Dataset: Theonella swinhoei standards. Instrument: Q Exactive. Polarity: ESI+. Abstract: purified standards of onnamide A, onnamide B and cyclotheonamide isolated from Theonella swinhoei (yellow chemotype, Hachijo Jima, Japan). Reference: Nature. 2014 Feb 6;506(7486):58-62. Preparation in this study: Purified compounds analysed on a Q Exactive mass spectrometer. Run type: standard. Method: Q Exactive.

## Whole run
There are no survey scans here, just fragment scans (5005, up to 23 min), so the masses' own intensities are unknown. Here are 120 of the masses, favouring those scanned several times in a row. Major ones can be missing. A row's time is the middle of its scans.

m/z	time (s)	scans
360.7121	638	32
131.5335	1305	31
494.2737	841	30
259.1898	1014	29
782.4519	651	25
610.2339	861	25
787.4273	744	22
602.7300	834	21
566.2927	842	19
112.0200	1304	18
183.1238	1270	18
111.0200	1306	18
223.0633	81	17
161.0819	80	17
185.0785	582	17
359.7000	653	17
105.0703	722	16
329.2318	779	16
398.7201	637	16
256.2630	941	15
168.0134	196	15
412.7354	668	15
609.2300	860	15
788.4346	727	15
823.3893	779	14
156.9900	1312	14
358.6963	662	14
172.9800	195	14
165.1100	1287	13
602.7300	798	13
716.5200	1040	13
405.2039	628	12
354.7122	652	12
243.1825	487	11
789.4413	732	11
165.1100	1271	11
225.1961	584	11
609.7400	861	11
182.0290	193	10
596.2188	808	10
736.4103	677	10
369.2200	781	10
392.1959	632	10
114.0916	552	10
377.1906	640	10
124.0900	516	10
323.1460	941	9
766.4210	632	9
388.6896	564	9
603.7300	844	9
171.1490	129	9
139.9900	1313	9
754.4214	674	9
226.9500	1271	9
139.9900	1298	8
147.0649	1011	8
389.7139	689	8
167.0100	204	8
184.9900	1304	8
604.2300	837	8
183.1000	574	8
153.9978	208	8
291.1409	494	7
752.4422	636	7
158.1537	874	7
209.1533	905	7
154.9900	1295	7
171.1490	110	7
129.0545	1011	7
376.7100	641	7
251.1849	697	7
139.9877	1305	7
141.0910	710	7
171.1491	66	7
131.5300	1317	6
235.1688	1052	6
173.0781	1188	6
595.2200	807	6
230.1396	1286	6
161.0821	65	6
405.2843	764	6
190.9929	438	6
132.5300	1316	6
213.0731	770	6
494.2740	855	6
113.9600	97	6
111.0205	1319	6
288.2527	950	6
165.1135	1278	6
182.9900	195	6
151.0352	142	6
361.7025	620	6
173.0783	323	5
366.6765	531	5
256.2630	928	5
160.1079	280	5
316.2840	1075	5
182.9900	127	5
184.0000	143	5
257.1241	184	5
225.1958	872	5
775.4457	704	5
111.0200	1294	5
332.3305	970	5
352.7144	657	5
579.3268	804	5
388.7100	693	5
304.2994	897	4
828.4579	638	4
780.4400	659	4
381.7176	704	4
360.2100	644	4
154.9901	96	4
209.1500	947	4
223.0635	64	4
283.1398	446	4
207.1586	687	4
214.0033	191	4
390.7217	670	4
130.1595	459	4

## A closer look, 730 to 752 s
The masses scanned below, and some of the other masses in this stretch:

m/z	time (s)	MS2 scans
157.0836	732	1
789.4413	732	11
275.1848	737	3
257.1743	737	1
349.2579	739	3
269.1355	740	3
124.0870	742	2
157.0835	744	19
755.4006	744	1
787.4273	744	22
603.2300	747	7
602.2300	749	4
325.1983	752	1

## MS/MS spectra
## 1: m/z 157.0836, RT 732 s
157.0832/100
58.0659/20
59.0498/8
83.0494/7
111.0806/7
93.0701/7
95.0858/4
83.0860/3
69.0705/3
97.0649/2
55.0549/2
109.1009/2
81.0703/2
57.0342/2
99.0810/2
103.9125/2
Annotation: By mass alone: 83.0494 C5H7O+, 59.0498 C3H7O+. No confident formula. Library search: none.

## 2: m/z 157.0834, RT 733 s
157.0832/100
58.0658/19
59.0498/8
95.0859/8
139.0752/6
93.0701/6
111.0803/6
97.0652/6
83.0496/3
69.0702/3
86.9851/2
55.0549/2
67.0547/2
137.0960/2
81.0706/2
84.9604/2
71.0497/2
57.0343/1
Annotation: By mass alone: 83.0496 C5H7O+, 59.0498 C3H7O+. No confident formula. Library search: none.

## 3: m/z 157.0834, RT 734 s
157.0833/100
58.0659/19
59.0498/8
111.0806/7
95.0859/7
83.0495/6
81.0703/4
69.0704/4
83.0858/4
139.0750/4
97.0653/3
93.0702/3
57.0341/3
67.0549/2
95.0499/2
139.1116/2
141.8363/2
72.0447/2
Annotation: Ion formula probably C6H14NaO3+. This spectrum alone may not be enough to confirm it.

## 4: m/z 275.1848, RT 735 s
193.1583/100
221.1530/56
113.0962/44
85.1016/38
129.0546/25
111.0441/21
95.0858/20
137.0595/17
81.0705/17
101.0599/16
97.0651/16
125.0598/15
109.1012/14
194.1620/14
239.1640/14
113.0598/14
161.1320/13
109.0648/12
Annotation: Ion C14H27O5+, likely [M+H]+ of C14H26O5; structure open. Confidence 0.98.
Peak assignments: 81.0705 C6H9+; 85.1016 C6H13+; 95.0858 C7H11+; 97.0651 C6H9O+; 101.0599 C5H9O2+; 109.0648 C7H9O+; 109.1012 C8H13+; 111.0441 C6H7O2+; 113.0598 C6H9O2+; 113.0962 C7H13O+; 125.0598 C7H9O2+; 129.0546 C6H9O3+; 137.0595 C8H9O2+; 161.1320 C12H17+; 193.1583 C13H21O+; 239.1640 C14H23O3+

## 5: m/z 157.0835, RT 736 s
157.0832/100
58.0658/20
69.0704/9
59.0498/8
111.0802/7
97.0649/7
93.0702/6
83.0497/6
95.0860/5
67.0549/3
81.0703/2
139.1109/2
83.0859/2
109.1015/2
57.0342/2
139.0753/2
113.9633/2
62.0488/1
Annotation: Ion formula probably C6H14NaO3+. This spectrum alone may not be enough to confirm it.

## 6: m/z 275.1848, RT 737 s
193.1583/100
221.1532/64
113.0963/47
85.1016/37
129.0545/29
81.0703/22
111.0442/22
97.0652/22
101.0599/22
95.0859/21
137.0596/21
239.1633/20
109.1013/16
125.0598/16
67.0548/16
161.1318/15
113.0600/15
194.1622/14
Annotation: Ion C14H27O5+, likely [M+H]+ of C14H26O5; structure open. Confidence 0.98.
Peak assignments: 67.0548 C5H7+; 81.0703 C6H9+; 85.1016 C6H13+; 95.0859 C7H11+; 97.0652 C6H9O+; 101.0599 C5H9O2+; 109.1013 C8H13+; 111.0442 C6H7O2+; 113.0600 C6H9O2+; 113.0963 C7H13O+; 125.0598 C7H9O2+; 129.0545 C6H9O3+; 137.0596 C8H9O2+; 193.1583 C13H21O+; 221.1532 C14H21O2+

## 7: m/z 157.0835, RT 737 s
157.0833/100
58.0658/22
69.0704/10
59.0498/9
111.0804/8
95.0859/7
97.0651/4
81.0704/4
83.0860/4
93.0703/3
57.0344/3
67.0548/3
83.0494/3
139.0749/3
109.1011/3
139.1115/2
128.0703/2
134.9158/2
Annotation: Ion formula probably C6H14NaO3+. This spectrum alone may not be enough to confirm it.

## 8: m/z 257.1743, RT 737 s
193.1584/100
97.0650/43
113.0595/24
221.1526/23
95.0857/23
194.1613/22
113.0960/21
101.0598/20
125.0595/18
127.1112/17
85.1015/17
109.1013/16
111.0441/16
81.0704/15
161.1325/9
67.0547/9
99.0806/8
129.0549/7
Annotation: Comes out with scan 4, and the two masses fit one molecule, C14H26O5, as [M+H]+ there and [M+H-H2O]+ here. The ion is then C14H25O4+.
Peak assignments: 67.0547 C5H7+; 81.0704 C6H9+; 85.1015 C6H13+; 95.0857 C7H11+; 97.0650 C6H9O+; 99.0806 C6H11O+; 101.0598 C5H9O2+; 109.1013 C8H13+; 111.0441 C6H7O2+; 113.0595 C6H9O2+; 113.0960 C7H13O+; 125.0595 C7H9O2+; 127.1112 C8H15O+; 129.0549 C6H9O3+; 161.1325 C12H17+; 193.1584 C13H21O+

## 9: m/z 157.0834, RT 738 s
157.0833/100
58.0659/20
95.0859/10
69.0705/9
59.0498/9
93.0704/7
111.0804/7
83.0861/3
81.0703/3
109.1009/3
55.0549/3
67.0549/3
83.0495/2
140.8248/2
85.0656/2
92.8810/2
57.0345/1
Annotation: By mass alone: 85.0656 C5H9O+, 83.0495 C5H7O+, 59.0498 C3H7O+. No confident formula. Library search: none.

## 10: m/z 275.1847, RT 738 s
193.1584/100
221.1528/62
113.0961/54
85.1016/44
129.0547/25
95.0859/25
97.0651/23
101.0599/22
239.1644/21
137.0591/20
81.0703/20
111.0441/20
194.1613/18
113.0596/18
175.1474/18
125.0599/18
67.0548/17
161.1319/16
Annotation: Ion C14H27O5+, likely [M+H]+ of C14H26O5; structure open. Confidence 0.98.
Peak assignments: 67.0548 C5H7+; 81.0703 C6H9+; 85.1016 C6H13+; 95.0859 C7H11+; 97.0651 C6H9O+; 101.0599 C5H9O2+; 111.0441 C6H7O2+; 113.0596 C6H9O2+; 113.0961 C7H13O+; 125.0599 C7H9O2+; 129.0547 C6H9O3+; 137.0591 C8H9O2+; 193.1584 C13H21O+; 239.1644 C14H23O3+

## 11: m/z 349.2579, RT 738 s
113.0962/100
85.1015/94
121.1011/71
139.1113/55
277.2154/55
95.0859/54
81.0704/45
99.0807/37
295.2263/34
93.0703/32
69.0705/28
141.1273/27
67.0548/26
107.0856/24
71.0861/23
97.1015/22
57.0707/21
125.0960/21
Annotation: Ion C18H37O6+, likely [M+H]+ of C18H36O6; structure open. Confidence 0.98.
Chance of each structure for C18H36O6 [M+H]+: 9,10,12,13-Tetrahydroxyoctadecanoic acid, CCCCCC(O)C(O)CC(O)C(O)CCCCCCCC(=O)O (34%); Tetrasclerol E, CCCC(O)C(O)CCC(O)C(O)CCCCCCCCC(=O)O (6%); other (60%)
Peak assignments: 57.0707 C4H9+; 67.0548 C5H7+; 69.0705 C5H9+; 71.0861 C5H11+; 81.0704 C6H9+; 85.1015 C6H13+; 93.0703 C7H9+; 95.0859 C7H11+; 97.1015 C7H13+; 99.0807 C6H11O+; 107.0856 C8H11+; 113.0962 C7H13O+; 121.1011 C9H13+; 125.0960 C8H13O+; 139.1113 C9H15O+; 141.1273 C9H17O+; 295.2263 C18H31O3+

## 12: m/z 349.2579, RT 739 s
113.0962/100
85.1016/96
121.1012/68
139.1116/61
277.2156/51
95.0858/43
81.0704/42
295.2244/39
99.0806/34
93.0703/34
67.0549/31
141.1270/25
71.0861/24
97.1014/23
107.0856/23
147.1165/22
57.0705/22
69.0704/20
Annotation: Ion C18H37O6+, likely [M+H]+ of C18H36O6; structure open. Confidence 0.97.
Chance of each structure for C18H36O6 [M+H]+: 9,10,12,13-Tetrahydroxyoctadecanoic acid, CCCCCC(O)C(O)CC(O)C(O)CCCCCCCC(=O)O (34%); Tetrasclerol E, CCCC(O)C(O)CCC(O)C(O)CCCCCCCCC(=O)O (6%); other (60%)
Peak assignments: 57.0705 C4H9+; 67.0549 C5H7+; 69.0704 C5H9+; 71.0861 C5H11+; 81.0704 C6H9+; 85.1016 C6H13+; 93.0703 C7H9+; 95.0858 C7H11+; 97.1014 C7H13+; 99.0806 C6H11O+; 107.0856 C8H11+; 113.0962 C7H13O+; 121.1012 C9H13+; 139.1116 C9H15O+; 141.1270 C9H17O+; 147.1165 C11H15+

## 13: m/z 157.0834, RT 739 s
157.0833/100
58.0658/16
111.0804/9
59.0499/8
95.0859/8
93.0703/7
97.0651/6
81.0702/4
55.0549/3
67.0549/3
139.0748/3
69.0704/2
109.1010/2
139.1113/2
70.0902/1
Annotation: Ion formula probably C6H14NaO3+. This spectrum alone may not be enough to confirm it.

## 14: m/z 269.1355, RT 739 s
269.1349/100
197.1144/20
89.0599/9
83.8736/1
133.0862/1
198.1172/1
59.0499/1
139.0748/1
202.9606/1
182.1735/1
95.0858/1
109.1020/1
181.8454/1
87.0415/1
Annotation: By mass alone: 133.0862 C6H13O3+, 89.0599 C4H9O2+, 59.0499 C3H7O+. No confident formula. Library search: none.

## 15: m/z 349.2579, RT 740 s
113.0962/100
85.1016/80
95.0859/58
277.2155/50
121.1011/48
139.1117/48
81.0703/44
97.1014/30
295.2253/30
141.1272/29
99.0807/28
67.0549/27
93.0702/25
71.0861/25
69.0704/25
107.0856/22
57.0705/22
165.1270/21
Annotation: Ion C18H37O6+, likely [M+H]+ of C18H36O6; structure open. Confidence 0.97.
Chance of each structure for C18H36O6 [M+H]+: 9,10,12,13-Tetrahydroxyoctadecanoic acid, CCCCCC(O)C(O)CC(O)C(O)CCCCCCCC(=O)O (34%); Tetrasclerol E, CCCC(O)C(O)CCC(O)C(O)CCCCCCCCC(=O)O (6%); other (60%)
Peak assignments: 57.0705 C4H9+; 67.0549 C5H7+; 69.0704 C5H9+; 71.0861 C5H11+; 81.0703 C6H9+; 85.1016 C6H13+; 93.0702 C7H9+; 95.0859 C7H11+; 97.1014 C7H13+; 99.0807 C6H11O+; 107.0856 C8H11+; 113.0962 C7H13O+; 121.1011 C9H13+; 139.1117 C9H15O+; 141.1272 C9H17O+; 165.1270 C11H17O+

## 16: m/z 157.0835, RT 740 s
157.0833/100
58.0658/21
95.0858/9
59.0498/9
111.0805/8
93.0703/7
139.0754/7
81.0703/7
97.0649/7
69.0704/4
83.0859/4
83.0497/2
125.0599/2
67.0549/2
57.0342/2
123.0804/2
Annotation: By mass alone: 83.0497 C5H7O+, 59.0498 C3H7O+. No confident formula. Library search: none.

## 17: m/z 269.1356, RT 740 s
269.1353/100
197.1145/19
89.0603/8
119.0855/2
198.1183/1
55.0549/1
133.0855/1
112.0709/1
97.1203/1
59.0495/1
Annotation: By mass alone: 119.0855 C9H11+, 89.0603 C4H9O2+, 59.0495 C3H7O+, 55.0549 C4H7+. Formula candidates: C12H22NaO5+, score 0.15. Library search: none.

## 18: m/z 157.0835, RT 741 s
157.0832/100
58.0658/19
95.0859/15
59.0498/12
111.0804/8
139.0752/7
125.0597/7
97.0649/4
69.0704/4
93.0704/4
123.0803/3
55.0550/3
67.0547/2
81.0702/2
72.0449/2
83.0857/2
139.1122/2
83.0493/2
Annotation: Ion formula probably C6H14NaO3+. This spectrum alone may not be enough to confirm it.

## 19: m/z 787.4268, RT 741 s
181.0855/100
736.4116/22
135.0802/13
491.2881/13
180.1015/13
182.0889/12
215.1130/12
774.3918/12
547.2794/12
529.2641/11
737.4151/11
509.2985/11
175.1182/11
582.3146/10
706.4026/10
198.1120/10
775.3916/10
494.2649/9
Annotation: No confident formula. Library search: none.

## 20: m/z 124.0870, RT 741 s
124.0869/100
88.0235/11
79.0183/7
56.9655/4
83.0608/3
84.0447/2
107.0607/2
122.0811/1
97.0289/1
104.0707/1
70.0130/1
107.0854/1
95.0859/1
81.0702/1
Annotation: Mass differences fit NH3 to 107.0607. By mass alone: 107.0854 C8H11+, 107.0607 C6H7N2+, 83.0608 C4H7N2+. No confident formula. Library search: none.

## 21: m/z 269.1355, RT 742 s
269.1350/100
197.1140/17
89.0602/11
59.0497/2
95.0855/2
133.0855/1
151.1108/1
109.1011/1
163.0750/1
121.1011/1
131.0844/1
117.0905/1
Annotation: By mass alone: 109.1011 C8H13+, 95.0855 C7H11+, 89.0602 C4H9O2+, 59.0497 C3H7O+. No confident formula. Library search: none.

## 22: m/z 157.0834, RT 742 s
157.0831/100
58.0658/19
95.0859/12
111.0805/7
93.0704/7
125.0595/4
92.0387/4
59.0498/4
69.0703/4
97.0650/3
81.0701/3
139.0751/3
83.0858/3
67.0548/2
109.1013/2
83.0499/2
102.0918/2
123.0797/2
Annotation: By mass alone: 83.0499 C5H7O+, 59.0498 C3H7O+. No confident formula. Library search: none.

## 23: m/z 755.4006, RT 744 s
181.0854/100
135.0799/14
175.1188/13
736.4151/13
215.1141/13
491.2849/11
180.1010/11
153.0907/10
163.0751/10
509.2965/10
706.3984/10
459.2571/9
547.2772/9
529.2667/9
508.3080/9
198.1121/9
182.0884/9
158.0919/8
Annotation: No confident formula. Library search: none.

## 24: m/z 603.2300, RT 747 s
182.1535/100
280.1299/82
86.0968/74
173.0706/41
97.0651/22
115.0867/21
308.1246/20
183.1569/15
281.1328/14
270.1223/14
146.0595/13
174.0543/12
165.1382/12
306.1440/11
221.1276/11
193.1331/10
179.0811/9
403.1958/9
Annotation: By mass alone: 115.0867 C5H11N2O+, 97.0651 C6H9O+, 86.0968 C5H12N+. No confident formula. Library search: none.

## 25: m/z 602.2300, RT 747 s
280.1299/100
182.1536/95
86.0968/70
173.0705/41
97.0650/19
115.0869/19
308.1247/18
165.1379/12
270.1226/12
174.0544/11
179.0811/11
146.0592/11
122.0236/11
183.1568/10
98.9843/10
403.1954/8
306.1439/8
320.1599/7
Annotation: By mass alone: 115.0869 C5H11N2O+, 97.0650 C6H9O+, 86.0968 C5H12N+. No confident formula. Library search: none.

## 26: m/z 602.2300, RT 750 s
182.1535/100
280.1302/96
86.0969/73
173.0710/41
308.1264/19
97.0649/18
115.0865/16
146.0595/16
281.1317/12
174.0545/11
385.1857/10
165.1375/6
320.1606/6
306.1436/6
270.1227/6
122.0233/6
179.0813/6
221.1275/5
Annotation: Ion C34H29FN7O3+; neutral C34H28FN7O3, RDBE 24; structure open.
Peak assignments: 86.0969 C5H12N+; 97.0649 C6H9O+; 115.0865 C5H11N2O+; 122.0233 C6H4NO2+; 173.0710 C10H9N2O+; 179.0813 C9H11N2O2+; 280.1302 C14H14N7+

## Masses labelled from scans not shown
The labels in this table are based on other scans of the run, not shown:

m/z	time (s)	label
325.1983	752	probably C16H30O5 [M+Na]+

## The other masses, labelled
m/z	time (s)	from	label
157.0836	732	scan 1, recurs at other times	unassigned (perhaps background, or a peak's tail)
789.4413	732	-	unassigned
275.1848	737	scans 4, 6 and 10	probably C14H26O5 [M+H]+
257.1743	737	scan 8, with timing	probably [M+H-H2O]+ of the molecule that gives 275.1848 (C14H26O5)
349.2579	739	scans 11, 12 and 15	probably C18H36O6 [M+H]+
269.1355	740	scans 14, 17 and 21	unassigned
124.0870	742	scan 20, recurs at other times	unassigned (perhaps background, or a peak's tail)
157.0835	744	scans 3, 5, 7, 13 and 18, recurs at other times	tentatively C6H14NaO3+ (perhaps background, or a peak's tail)
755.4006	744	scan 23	unassigned
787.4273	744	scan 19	unassigned
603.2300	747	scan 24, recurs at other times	unassigned (perhaps background, or a peak's tail)
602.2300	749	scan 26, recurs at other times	C34H29FN7O3+ (perhaps background, or a peak's tail)

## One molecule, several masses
- At 737 s, 2 masses probably come from one molecule, C14H26O5: 275.1848 [M+H]+ and 257.1743 [M+H-H2O]+.